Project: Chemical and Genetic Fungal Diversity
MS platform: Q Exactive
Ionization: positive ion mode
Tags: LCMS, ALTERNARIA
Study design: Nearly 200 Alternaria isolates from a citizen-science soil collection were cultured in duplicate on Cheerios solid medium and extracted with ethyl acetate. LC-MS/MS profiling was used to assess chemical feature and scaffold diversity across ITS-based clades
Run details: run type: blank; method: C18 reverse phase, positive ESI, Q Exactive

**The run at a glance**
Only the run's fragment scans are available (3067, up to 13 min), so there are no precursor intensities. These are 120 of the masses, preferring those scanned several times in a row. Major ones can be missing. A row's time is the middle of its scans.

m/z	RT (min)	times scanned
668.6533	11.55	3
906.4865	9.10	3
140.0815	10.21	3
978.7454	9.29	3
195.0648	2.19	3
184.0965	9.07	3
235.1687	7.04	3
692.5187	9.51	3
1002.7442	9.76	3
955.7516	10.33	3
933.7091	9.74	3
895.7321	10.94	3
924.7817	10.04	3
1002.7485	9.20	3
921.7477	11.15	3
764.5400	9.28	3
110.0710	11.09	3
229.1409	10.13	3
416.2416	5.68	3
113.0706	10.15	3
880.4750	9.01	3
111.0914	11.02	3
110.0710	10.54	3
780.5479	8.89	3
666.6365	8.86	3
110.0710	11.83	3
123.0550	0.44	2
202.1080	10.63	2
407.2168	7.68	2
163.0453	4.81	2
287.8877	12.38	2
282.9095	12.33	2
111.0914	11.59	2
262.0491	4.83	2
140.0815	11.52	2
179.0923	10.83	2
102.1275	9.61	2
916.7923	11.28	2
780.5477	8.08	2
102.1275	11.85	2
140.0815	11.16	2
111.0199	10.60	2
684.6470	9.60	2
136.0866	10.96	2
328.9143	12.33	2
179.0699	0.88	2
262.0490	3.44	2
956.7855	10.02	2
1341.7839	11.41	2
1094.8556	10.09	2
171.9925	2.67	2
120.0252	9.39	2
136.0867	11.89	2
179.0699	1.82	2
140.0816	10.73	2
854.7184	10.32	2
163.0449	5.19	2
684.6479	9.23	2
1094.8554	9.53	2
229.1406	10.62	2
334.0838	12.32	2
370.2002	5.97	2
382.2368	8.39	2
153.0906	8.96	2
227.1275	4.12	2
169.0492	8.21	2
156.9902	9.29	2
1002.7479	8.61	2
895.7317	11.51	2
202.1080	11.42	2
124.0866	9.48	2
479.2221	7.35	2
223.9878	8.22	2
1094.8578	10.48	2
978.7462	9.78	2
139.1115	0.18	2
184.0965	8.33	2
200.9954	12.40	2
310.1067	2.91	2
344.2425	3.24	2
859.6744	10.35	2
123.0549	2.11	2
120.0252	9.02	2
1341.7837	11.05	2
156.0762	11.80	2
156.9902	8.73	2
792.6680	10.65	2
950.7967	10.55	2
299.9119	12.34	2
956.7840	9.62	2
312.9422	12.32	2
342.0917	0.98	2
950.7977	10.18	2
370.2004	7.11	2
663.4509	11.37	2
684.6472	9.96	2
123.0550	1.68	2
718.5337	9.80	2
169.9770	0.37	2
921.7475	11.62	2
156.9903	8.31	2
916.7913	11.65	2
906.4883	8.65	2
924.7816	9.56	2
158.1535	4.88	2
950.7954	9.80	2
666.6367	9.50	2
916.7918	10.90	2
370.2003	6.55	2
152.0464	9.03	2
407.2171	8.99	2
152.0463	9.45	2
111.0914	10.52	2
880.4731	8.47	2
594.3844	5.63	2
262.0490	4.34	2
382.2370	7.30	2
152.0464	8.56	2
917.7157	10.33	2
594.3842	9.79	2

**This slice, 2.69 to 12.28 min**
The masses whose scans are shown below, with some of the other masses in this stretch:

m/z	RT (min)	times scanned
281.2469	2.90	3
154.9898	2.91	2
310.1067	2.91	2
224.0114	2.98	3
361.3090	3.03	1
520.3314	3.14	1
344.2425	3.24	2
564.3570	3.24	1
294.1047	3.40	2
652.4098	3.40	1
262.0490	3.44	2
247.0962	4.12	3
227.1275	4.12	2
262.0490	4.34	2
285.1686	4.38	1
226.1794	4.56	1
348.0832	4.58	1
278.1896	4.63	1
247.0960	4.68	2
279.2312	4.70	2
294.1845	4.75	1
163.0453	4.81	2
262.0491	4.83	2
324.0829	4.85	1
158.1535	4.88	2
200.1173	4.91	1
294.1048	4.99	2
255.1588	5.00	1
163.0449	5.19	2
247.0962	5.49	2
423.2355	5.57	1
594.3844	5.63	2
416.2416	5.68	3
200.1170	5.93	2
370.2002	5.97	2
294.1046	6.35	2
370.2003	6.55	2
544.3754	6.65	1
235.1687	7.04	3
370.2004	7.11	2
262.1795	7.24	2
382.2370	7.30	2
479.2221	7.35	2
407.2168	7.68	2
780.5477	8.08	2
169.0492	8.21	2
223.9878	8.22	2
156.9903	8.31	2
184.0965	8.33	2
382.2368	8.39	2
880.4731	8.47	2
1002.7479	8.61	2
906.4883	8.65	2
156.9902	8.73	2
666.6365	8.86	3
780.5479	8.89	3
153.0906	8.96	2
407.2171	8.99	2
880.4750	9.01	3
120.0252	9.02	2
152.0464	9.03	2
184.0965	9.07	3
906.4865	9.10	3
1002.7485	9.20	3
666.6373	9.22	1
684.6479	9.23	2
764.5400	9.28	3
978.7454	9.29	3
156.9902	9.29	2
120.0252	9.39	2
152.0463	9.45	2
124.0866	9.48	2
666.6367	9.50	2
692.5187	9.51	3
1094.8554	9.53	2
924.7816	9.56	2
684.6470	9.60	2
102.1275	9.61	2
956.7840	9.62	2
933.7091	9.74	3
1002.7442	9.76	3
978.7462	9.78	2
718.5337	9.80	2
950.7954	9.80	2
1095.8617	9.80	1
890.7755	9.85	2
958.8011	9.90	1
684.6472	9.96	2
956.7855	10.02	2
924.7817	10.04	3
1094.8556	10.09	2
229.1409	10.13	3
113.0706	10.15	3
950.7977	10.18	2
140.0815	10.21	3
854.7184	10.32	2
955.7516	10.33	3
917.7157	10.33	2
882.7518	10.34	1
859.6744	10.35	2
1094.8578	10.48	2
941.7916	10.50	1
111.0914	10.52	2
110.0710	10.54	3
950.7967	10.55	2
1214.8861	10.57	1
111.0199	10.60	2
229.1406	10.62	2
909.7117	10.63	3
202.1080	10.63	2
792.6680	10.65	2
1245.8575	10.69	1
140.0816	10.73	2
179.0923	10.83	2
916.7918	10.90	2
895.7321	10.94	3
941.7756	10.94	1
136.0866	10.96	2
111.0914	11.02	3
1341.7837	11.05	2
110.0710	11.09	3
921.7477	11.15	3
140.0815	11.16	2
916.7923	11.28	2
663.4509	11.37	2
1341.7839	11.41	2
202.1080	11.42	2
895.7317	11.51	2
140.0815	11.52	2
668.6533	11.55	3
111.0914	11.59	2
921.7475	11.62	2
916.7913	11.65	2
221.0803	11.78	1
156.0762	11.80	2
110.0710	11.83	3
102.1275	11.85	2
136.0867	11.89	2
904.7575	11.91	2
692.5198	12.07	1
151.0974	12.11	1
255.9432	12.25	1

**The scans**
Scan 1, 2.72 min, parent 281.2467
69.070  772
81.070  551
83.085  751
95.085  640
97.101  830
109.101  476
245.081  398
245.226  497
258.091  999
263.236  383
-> The ion is C18H33O2+.
Peak formulas, by exact mass: 69.070 C5H9+; 81.070 C6H9+; 83.085 C6H11+; 95.085 C7H11+; 97.101 C7H13+; 109.101 C8H13+; 245.226 C18H29+; 263.236 C18H31O+

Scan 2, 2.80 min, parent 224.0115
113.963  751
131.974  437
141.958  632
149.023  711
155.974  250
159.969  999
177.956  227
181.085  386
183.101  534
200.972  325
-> Reads as iron adduct ion (FeC7H10N3O2+).

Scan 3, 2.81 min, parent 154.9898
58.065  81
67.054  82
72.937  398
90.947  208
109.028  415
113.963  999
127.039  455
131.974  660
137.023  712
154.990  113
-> Reads as iron adduct ion (FeC4H7N2O+).

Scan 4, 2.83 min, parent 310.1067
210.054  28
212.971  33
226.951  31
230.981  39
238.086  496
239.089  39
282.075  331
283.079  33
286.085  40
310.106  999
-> Likely formula C18H15NO4 ([M+H]+, ion C18H16NO4+). A better scan would help confirm this.
Peak formulas, by exact mass: 210.054 C13H8NO2+; 238.086 C15H12NO2+; 282.075 C16H12NO4+; 310.106 precursor
Chance of each structure for C18H15NO4 [M+H]+: ethyl 4-(1,3-dioxo-4H-isoquinolin-2-yl)benzoate, CCOC(=O)c1ccc(N2C(=O)Cc3ccccc3C2=O)cc1: 0.35; ethyl 2-(4-hydroxyphenyl)-4-oxoquinoline-1-carboxylate, CCOC(=O)n1c(-c2ccc(O)cc2)cc(=O)c2ccccc21: 0.04; other: 0.61

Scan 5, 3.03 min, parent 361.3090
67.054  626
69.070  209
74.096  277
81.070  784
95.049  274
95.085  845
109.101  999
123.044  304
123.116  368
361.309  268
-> The ion is C24H41O2+.
Peak formulas, by exact mass: 67.054 C5H7+; 69.070 C5H9+; 81.070 C6H9+; 95.049 C6H7O+; 95.085 C7H11+; 109.101 C8H13+; 123.044 C7H7O2+; 123.116 C9H15+; 361.309 precursor

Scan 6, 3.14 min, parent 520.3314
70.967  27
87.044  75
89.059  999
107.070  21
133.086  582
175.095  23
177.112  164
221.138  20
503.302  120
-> [M+NH4]+, C22H46O12, OCCOCCOCCOCCOCCOCCOCCOCCOCCOCCOCCO, undecaethylene glycol [level 2].
Peak formulas, by exact mass: 87.044 C4H7O2+; 89.059 C4H9O2+; 133.086 C6H13O3+; 177.112 C8H17O4+; 221.138 C10H21O5+

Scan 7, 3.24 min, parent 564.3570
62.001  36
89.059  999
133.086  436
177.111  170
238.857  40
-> Best structure, with high confidence: dodecaethylene glycol, OCCOCCOCCOCCOCCOCCOCCOCCOCCOCCOCCOCCO (C24H50O13, [M+NH4]+).
Peak formulas, by exact mass: 89.059 C4H9O2+; 133.086 C6H13O3+; 177.111 C8H17O4+
Chance of each structure for C24H50O13 [M+NH4]+: dodecaethylene glycol, OCCOCCOCCOCCOCCOCCOCCOCCOCCOCCOCCOCCO: 0.96; other: 0.04

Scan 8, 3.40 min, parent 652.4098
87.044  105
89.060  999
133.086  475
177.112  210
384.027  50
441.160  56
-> [M+NH4]+ of C28H58O15, probably HO-PEG14-OH, OCCOCCOCCOCCOCCOCCOCCOCCOCCOCCOCCOCCOCCOCCO. Class: Organooxygen compounds.
Peak formulas, by exact mass: 87.044 C4H7O2+; 89.060 C4H9O2+; 133.086 C6H13O3+; 177.112 C8H17O4+
Chance of each structure for C28H58O15 [M+NH4]+: HO-PEG14-OH, OCCOCCOCCOCCOCCOCCOCCOCCOCCOCCOCCOCCOCCOCCO: 0.85; other: 0.15

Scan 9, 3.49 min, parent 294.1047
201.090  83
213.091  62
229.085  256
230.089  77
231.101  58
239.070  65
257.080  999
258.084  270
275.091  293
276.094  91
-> Likely formula C15H16O6 ([M+H]+, ion C15H17O6+). The selected precursor is its M+1 isotope peak.

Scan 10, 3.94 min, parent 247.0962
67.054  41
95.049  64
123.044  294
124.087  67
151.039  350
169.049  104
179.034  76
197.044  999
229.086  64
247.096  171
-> Likely formula C14H14O4 ([M+H]+, ion C14H15O4+).

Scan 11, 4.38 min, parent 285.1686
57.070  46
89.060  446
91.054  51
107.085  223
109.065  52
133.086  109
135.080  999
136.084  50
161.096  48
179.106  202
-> Likely formula C15H24O5 ([M+H]+, ion C15H25O5+).
Peak formulas, by exact mass: 57.070 C4H9+; 89.060 C4H9O2+; 91.054 C7H7+; 107.085 C8H11+; 109.065 C7H9O+; 133.086 C6H13O3+; 135.080 C9H11O+; 179.106 C11H15O2+
Chance of each structure for C15H24O5 [M+H]+: CC1=CC2OCCOCCOCCOCCOC2C=C1: 0.14; 2-[2-[2-[2-(3-methylphenoxy)ethoxy]ethoxy]ethoxy]ethanol, Cc1cccc(OCCOCCOCCOCCO)c1: 0.11; 2-[2-[2-[2-(4-methylphenoxy)ethoxy]ethoxy]ethoxy]ethanol, Cc1ccc(OCCOCCOCCOCCO)cc1: 0.11; other: 0.64

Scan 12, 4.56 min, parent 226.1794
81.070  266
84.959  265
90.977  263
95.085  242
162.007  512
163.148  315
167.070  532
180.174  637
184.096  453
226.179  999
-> The ion is C13H24NO2+.
Peak formulas, by exact mass: 81.070 C6H9+; 95.085 C7H11+; 163.148 C12H19+; 180.174 C12H22N+; 226.179 precursor

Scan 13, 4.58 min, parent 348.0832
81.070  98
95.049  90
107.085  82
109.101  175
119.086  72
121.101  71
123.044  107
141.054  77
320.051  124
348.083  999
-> Tentative composition C18H15NNaO5+. This ion alone may not settle the call.

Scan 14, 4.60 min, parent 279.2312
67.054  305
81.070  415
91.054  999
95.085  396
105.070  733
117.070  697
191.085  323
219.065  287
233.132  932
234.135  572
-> Small ions: 105.070 C8H9+, 95.085 C7H11+, 91.054 C7H7+, 81.070 C6H9+, 67.054 C5H7+. Possible markers: 91.054 (benzyl or tropylium).

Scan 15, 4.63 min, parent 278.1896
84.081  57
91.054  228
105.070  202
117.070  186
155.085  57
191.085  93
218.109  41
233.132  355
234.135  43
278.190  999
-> Putatively Amitriptyline (C20H23N, [M+H]+): CN(C)CCC=C1c2ccccc2CCc2ccccc21.
Peak formulas, by exact mass: 84.081 C5H10N+; 91.054 C7H7+ benzyl/tropylium; 105.070 C8H9+; 117.070 C9H9+; 155.085 C12H11+; 191.085 C15H11+; 218.109 C17H14+•; 233.132 C18H17+; 278.190 precursor

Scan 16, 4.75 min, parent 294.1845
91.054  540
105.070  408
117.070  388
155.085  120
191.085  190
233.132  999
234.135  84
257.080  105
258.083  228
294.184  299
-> The ion is C20H24NO+. Class: Dibenzocycloheptenes.
Peak formulas, by exact mass: 91.054 C7H7+; 105.070 C8H9+; 117.070 C9H9+; 155.085 C12H11+; 191.085 C15H11+; 233.132 C18H17+; 294.184 precursor

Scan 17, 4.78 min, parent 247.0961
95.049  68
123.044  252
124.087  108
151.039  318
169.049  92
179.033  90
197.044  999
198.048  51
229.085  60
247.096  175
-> Likely formula C14H14O4 ([M+H]+, ion C14H15O4+). Much of the strong signal is not assigned to this ion.

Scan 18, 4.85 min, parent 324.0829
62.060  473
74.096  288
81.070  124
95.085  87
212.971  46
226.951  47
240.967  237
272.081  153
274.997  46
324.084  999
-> Small ions: 95.085 C7H11+, 81.070 C6H9+, 74.096 C4H12N+, 62.060 C2H8NO+.

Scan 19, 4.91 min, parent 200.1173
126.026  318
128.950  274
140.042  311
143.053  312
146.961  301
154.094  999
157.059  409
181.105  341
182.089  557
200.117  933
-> Unknown.

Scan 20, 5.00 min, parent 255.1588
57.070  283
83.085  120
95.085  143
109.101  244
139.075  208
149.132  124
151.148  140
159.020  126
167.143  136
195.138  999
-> The ion is C14H23O4+.
Peak formulas, by exact mass: 57.070 C4H9+; 83.085 C6H11+; 95.085 C7H11+; 109.101 C8H13+; 139.075 C8H11O2+; 149.132 C11H17+; 151.148 C11H19+; 167.143 C11H19O+; 195.138 C12H19O2+

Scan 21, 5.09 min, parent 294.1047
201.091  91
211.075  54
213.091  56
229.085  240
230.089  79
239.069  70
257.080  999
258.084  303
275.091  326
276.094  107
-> Tentatively Altenuene, COc1cc(O)c2c(c1)C1=CC(O)C(O)CC1(C)OC2=O or a related isomer (C15H16O6, [M+H]+). The selected precursor is its M+1 isotope peak.

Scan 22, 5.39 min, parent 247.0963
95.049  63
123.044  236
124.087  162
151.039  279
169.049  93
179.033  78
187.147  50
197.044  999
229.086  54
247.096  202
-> Likely formula C14H14O4 ([M+H]+, ion C14H15O4+). Much of the strong signal is not assigned to this ion.

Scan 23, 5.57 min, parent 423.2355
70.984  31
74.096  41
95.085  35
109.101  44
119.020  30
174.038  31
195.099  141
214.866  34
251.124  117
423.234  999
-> Tentative composition C21H36NaO7+. A better scan would help confirm this.
Peak formulas, by exact mass: 95.085 C7H11+; 109.101 C8H13+; 195.099 C9H16NaO3+; 251.124 C12H20NaO4+; 423.234 precursor

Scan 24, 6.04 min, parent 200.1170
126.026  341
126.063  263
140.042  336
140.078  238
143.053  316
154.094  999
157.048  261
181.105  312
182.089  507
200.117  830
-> Unassigned.

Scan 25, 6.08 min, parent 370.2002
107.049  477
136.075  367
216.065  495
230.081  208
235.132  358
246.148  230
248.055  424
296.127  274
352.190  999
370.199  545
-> The ion is C22H28NO4+.
Peak formulas, by exact mass: 107.049 C7H7O+; 136.075 C8H10NO+; 216.065 C12H10NO3+; 230.081 C13H12NO3+; 235.132 C14H19O3+; 246.148 C15H20NO2+; 296.127 C18H18NO3+; 352.190 C22H26NO3+; 370.199 precursor

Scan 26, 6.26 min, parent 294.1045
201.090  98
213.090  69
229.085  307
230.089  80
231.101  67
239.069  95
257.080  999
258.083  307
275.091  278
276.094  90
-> Tentatively Altenuene, COc1cc(O)c2c(c1)C1=CC(O)C(O)CC1(C)OC2=O (C15H16O6, [M+H]+). The selected precursor is its M+1 isotope peak.

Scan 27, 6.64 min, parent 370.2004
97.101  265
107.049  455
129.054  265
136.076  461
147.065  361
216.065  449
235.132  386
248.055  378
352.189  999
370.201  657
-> The ion is C22H28NO4+.
Peak formulas, by exact mass: 97.101 C7H13+; 107.049 C7H7O+; 129.054 C6H9O3+; 136.076 C8H10NO+; 147.065 C6H11O4+; 216.065 C12H10NO3+; 235.132 C14H19O3+; 352.189 C22H26NO3+; 370.201 precursor

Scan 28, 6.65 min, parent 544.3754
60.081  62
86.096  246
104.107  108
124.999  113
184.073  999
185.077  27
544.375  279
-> The ion is C29H55NO6P+.
Peak formulas, by exact mass: 60.081 C3H10N+; 86.096 C5H12N+; 104.107 C5H14NO+; 124.999 C2H6O4P+; 184.073 C5H15NO4P+; 544.375 precursor
Chance of each structure for C29H55NO6P [M]+: CC1CC=CCCC=CCCCCCCCCCCCCC(OP(=O)(O)OCC[N+](C)(C)C)CC(=O)O1: 0.11; other: 0.89

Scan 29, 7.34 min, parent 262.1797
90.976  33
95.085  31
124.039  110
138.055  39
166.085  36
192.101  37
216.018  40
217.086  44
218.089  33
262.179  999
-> The ion is C16H24NO2+.
Peak formulas, by exact mass: 95.085 C7H11+; 124.039 C6H6NO2+; 138.055 C7H8NO2+; 166.085 C9H12NO2+; 192.101 C11H14NO2+; 262.179 precursor

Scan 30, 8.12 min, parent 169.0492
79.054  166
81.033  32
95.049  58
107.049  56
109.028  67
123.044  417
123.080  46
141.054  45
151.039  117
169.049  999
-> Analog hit: 2-(hydroxymethyl)benzoic acid | O=C(O)c1ccccc1CO | [M+H]+ | delta +15.9949 | +O. 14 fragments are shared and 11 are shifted. Likely C8H8O4, observed as [M+H]+. The link is tentative.
Peak formulas, by exact mass: 79.054 C6H7+; 81.033 C5H5O+; 95.049 C6H7O+; 107.049 C7H7O+; 109.028 C6H5O2+; 123.044 C7H7O2+; 141.054 C7H9O3+; 151.039 C8H7O3+; 169.049 precursor

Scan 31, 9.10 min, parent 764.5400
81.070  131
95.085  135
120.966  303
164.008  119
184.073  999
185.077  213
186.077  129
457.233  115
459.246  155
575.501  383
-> The ion is best explained as C40H79NO10P+.
Peak formulas, by exact mass: 81.070 C6H9+; 95.085 C7H11+; 184.073 C5H15NO4P+; 575.501 C37H67O4+

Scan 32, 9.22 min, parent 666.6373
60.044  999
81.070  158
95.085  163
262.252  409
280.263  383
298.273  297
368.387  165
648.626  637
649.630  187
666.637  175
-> The ion is C42H84NO4+. Class: Sphingolipids.
Peak formulas, by exact mass: 60.044 C2H6NO+; 81.070 C6H9+; 95.085 C7H11+; 262.252 C18H32N+; 280.263 C18H34NO+; 298.273 C18H36NO2+; 368.387 C24H50NO+; 648.626 C42H82NO3+; 666.637 precursor

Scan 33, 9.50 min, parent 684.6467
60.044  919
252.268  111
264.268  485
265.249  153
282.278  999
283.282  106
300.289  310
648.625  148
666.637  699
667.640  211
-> Likely formula C42H85NO5 ([M+H]+, ion C42H86NO5+). Class: Sphingolipids.
Peak formulas, by exact mass: 60.044 C2H6NO+; 252.268 C17H34N+; 264.268 C18H34N+; 282.278 C18H36NO+; 300.289 C18H38NO2+; 648.625 C42H82NO3+; 666.637 C42H84NO4+

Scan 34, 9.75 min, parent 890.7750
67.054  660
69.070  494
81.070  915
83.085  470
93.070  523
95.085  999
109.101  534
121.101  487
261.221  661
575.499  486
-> Tentative composition C55H104NO7+.
Peak formulas, by exact mass: 67.054 C5H7+; 69.070 C5H9+; 81.070 C6H9+; 83.085 C6H11+; 93.070 C7H9+; 95.085 C7H11+; 109.101 C8H13+; 121.101 C9H13+; 261.221 C18H29O+

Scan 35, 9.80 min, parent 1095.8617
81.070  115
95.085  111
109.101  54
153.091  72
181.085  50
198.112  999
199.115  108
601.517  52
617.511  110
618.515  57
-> Small ions: 109.101 C8H13+, 95.085 C7H11+, 81.070 C6H9+.

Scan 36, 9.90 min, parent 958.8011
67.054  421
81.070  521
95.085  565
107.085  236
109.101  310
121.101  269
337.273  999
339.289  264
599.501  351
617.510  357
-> Small ions: 121.101 C9H13+, 109.101 C8H13+, 107.085 C8H11+, 95.085 C7H11+, 81.070 C6H9+, 67.054 C5H7+.

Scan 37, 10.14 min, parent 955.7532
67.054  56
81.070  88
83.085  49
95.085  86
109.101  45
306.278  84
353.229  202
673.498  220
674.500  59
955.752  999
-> Tentative composition C57H104NaO9+.
Peak formulas, by exact mass: 67.054 C5H7+; 81.070 C6H9+; 83.085 C6H11+; 95.085 C7H11+; 109.101 C8H13+; 353.229 C18H34NaO5+; 673.498 C39H70NaO7+; 955.752 precursor

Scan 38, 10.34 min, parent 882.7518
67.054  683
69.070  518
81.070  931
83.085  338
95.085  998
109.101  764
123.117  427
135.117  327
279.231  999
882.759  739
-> Small ions: 135.117 C10H15+, 123.117 C9H15+, 109.101 C8H13+, 95.085 C7H11+, 83.085 C6H11+, 81.070 C6H9+, 69.070 C5H9+, 67.054 C5H7+.

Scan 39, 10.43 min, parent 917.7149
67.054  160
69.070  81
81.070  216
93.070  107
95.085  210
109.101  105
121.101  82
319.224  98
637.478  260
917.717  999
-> Likely formula C57H98O7 ([M+Na]+, ion C57H98NaO7+).
Peak formulas, by exact mass: 67.054 C5H7+; 69.070 C5H9+; 81.070 C6H9+; 93.070 C7H9+; 95.085 C7H11+; 109.101 C8H13+; 121.101 C9H13+; 319.224 C18H32NaO3+; 637.478 C39H66NaO5+; 917.717 precursor

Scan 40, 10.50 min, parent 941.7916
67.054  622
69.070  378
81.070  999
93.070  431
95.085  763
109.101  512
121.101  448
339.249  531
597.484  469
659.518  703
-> Small ions: 121.101 C9H13+, 109.101 C8H13+, 95.085 C7H11+, 93.070 C7H9+, 81.070 C6H9+, 69.070 C5H9+, 67.054 C5H7+.

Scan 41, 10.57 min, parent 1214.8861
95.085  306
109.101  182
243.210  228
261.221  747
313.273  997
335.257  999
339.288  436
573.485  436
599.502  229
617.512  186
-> Small ions: 109.101 C8H13+, 95.085 C7H11+.

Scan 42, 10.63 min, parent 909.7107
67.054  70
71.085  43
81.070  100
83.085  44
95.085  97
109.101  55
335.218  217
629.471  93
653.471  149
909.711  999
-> Tentative composition C55H98NaO8+.
Peak formulas, by exact mass: 67.054 C5H7+; 71.085 C5H11+; 81.070 C6H9+; 83.085 C6H11+; 95.085 C7H11+; 109.101 C8H13+; 335.218 C18H32NaO4+; 653.471 C39H66NaO6+; 909.711 precursor

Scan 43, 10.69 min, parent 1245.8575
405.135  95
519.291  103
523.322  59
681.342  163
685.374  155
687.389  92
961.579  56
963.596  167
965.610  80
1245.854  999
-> Not annotated.

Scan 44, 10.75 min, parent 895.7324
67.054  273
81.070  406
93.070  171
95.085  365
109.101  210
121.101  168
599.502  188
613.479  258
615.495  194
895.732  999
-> Tentative composition C55H100NaO7+.
Peak formulas, by exact mass: 67.054 C5H7+; 81.070 C6H9+; 93.070 C7H9+; 95.085 C7H11+; 109.101 C8H13+; 121.101 C9H13+; 599.502 C39H67O4+; 895.732 precursor

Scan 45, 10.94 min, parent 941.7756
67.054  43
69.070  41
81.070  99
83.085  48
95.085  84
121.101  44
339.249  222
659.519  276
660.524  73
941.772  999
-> Tentative composition C57H106NaO8+.
Peak formulas, by exact mass: 67.054 C5H7+; 69.070 C5H9+; 81.070 C6H9+; 83.085 C6H11+; 95.085 C7H11+; 121.101 C9H13+; 339.249 C18H36NaO4+; 659.519 C39H72NaO6+; 941.772 precursor

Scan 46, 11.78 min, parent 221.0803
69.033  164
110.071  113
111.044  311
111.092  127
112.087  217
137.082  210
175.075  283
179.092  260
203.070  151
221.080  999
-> Tentative composition C12H13O4+. A better scan would help confirm this.

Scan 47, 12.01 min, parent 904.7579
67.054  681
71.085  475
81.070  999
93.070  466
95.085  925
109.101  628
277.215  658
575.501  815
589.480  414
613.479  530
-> The ion is C55H102NO8+.
Peak formulas, by exact mass: 67.054 C5H7+; 71.085 C5H11+; 81.070 C6H9+; 93.070 C7H9+; 95.085 C7H11+; 109.101 C8H13+; 277.215 C18H29O2+; 575.501 C37H67O4+; 589.480 C37H65O5+

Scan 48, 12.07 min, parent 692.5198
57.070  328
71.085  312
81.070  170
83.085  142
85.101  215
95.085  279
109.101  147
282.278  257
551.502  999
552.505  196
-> PE 32:0, C37H74NO8P, [M+H]+; phosphatidylethanolamine by its class-specific fragments. Only the total of carbons and double bonds is known.
Peak formulas, by exact mass: 57.070 C4H9+; 71.085 C5H11+; 81.070 C6H9+; 83.085 C6H11+; 85.101 C6H13+; 95.085 C7H11+; 109.101 C8H13+; 282.278 C18H36NO+; 551.502 C35H67O4+

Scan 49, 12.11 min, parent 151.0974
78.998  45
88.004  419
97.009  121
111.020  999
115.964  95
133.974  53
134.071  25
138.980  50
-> Tentative composition C7H11N4+. This ion alone may not settle the call. Much of the strong signal is not assigned to this ion.

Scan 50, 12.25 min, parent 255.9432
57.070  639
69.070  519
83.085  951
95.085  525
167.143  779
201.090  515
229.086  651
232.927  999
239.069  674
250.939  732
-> Likely inorganic or metal-containing ion. A better scan would help confirm this.

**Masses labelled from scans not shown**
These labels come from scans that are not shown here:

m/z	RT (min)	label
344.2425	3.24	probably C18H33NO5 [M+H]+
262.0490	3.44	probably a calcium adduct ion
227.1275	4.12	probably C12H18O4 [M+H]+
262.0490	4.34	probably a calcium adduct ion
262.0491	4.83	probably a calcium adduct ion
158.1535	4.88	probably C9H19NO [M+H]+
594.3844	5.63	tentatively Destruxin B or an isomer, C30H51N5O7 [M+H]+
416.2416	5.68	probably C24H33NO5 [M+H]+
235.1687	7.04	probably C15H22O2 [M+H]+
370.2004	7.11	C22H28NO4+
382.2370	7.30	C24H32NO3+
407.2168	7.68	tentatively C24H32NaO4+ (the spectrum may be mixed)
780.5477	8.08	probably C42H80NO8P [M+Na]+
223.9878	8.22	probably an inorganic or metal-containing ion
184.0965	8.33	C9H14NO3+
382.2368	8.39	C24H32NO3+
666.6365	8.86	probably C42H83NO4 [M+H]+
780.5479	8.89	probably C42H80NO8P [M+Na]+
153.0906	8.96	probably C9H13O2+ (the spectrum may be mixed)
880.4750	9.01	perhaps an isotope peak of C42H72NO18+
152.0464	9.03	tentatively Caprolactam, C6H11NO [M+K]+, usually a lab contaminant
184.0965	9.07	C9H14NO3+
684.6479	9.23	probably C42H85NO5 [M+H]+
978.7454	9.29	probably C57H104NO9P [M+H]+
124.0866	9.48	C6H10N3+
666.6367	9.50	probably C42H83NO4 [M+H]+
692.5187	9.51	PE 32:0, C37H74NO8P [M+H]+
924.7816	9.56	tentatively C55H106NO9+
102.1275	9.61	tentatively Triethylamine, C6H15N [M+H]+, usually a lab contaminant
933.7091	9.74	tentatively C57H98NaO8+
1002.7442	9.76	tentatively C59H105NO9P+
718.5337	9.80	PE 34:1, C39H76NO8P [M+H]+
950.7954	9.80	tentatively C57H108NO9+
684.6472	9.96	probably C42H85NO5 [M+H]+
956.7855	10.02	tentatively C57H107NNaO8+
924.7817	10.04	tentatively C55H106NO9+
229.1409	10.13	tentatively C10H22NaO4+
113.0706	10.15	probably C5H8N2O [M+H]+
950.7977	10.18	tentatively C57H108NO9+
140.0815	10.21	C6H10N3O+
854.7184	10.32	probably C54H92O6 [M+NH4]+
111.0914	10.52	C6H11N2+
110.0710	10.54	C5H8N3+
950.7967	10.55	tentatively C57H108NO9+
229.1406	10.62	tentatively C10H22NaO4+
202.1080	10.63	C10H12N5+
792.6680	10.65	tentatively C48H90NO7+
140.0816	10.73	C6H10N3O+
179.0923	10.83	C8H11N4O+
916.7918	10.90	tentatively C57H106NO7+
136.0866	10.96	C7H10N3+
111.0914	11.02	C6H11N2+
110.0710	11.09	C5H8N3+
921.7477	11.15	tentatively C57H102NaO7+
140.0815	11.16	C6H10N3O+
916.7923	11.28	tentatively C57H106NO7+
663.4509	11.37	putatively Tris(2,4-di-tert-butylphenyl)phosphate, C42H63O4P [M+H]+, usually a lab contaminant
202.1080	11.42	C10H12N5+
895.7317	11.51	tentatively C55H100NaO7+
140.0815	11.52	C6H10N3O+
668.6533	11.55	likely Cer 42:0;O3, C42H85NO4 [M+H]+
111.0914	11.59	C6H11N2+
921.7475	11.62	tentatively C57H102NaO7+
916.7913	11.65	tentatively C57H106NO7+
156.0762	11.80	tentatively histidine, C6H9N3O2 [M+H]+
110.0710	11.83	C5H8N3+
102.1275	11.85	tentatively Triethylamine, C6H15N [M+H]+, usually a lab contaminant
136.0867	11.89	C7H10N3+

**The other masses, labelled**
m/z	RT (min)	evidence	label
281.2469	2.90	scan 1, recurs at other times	C18H33O2+ (perhaps background, or a peak's tail)
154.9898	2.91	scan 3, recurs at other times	probably an iron adduct ion (perhaps background, or a peak's tail)
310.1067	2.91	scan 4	probably C18H15NO4 [M+H]+
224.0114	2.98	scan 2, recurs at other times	probably an iron adduct ion (perhaps background, or a peak's tail)
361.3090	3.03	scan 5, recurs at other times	C24H41O2+ (perhaps background, or a peak's tail)
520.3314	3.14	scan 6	putatively undecaethylene glycol, C22H46O12 [M+NH4]+, usually a lab contaminant
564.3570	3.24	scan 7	dodecaethylene glycol, C24H50O13 [M+NH4]+, usually a lab contaminant
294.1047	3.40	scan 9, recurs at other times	perhaps an isotope peak of C15H17O6+ (perhaps background, or a peak's tail)
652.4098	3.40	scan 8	likely HO-PEG14-OH, C28H58O15 [M+NH4]+, usually a lab contaminant
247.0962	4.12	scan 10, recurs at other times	probably C14H14O4 [M+H]+ (perhaps background, or a peak's tail)
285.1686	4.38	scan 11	probably C15H24O5 [M+H]+
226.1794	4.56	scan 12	C13H24NO2+
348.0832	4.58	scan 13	tentatively C18H15NNaO5+
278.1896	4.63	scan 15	putatively Amitriptyline, C20H23N [M+H]+
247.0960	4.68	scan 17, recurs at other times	probably C14H14O4 [M+H]+ (the spectrum may be mixed) (perhaps background, or a peak's tail)
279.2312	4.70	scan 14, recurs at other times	unknown (perhaps background, or a peak's tail)
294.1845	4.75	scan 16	C20H24NO+
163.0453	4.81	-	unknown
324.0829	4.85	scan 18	unknown
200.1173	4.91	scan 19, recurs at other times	unknown (perhaps background, or a peak's tail)
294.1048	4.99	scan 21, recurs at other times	perhaps an isotope peak of C15H17O6+ (perhaps background, or a peak's tail)
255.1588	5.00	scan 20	C14H23O4+
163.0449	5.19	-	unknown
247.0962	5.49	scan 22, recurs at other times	probably C14H14O4 [M+H]+ (the spectrum may be mixed) (perhaps background, or a peak's tail)
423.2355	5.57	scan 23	tentatively C21H36NaO7+
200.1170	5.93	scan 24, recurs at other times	unknown (perhaps background, or a peak's tail)
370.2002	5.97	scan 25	C22H28NO4+
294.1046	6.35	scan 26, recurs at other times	perhaps an isotope peak of C15H17O6+ (perhaps background, or a peak's tail)
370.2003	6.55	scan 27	C22H28NO4+
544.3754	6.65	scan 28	C29H55NO6P+
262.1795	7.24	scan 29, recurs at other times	C16H24NO2+ (perhaps background, or a peak's tail)
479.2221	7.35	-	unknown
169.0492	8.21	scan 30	probably C8H8O4 [M+H]+
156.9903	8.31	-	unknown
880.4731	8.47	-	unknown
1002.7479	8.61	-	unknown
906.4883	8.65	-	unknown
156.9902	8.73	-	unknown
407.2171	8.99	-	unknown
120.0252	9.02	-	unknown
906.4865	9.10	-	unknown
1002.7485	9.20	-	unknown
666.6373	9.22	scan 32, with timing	probably [M+H-H2O]+ of the molecule that gives 684.6479 (C42H85NO5)
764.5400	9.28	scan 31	C40H79NO10P+
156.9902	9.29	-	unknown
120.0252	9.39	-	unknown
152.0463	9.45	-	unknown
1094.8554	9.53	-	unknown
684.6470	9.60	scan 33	probably C42H85NO5 [M+H]+
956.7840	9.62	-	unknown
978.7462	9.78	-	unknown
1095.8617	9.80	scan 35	unknown
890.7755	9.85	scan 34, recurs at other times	tentatively C55H104NO7+ (perhaps background, or a peak's tail)
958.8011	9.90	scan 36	unknown
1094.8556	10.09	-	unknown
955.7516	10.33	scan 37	tentatively C57H104NaO9+
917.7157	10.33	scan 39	probably C57H98O7 [M+Na]+
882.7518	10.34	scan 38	unknown
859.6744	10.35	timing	probably [M+Na]+ of the molecule that gives 854.7184 (C54H92O6)
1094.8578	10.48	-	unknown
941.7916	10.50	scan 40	unknown
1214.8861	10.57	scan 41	unknown
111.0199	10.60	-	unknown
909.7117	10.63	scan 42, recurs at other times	tentatively C55H98NaO8+ (perhaps background, or a peak's tail)
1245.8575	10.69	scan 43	unknown
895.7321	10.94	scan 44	tentatively C55H100NaO7+
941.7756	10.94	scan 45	tentatively C57H106NaO8+
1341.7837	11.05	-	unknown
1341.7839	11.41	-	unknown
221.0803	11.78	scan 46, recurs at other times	tentatively C12H13O4+ (perhaps background, or a peak's tail)
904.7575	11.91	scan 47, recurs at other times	C55H102NO8+ (perhaps background, or a peak's tail)
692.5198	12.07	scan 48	PE 32:0, C37H74NO8P [M+H]+
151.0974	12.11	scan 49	tentatively C7H11N4+ (the spectrum may be mixed)
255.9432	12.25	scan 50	probably an inorganic or metal-containing ion

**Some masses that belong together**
- At 9.23 min, 2 masses probably come from one molecule, C42H85NO5: 684.6479 [M+H]+ and 666.6373 [M+H-H2O]+.
- At 10.32 min, 2 masses probably come from one molecule, C54H92O6: 854.7184 [M+NH4]+ and 859.6744 [M+Na]+.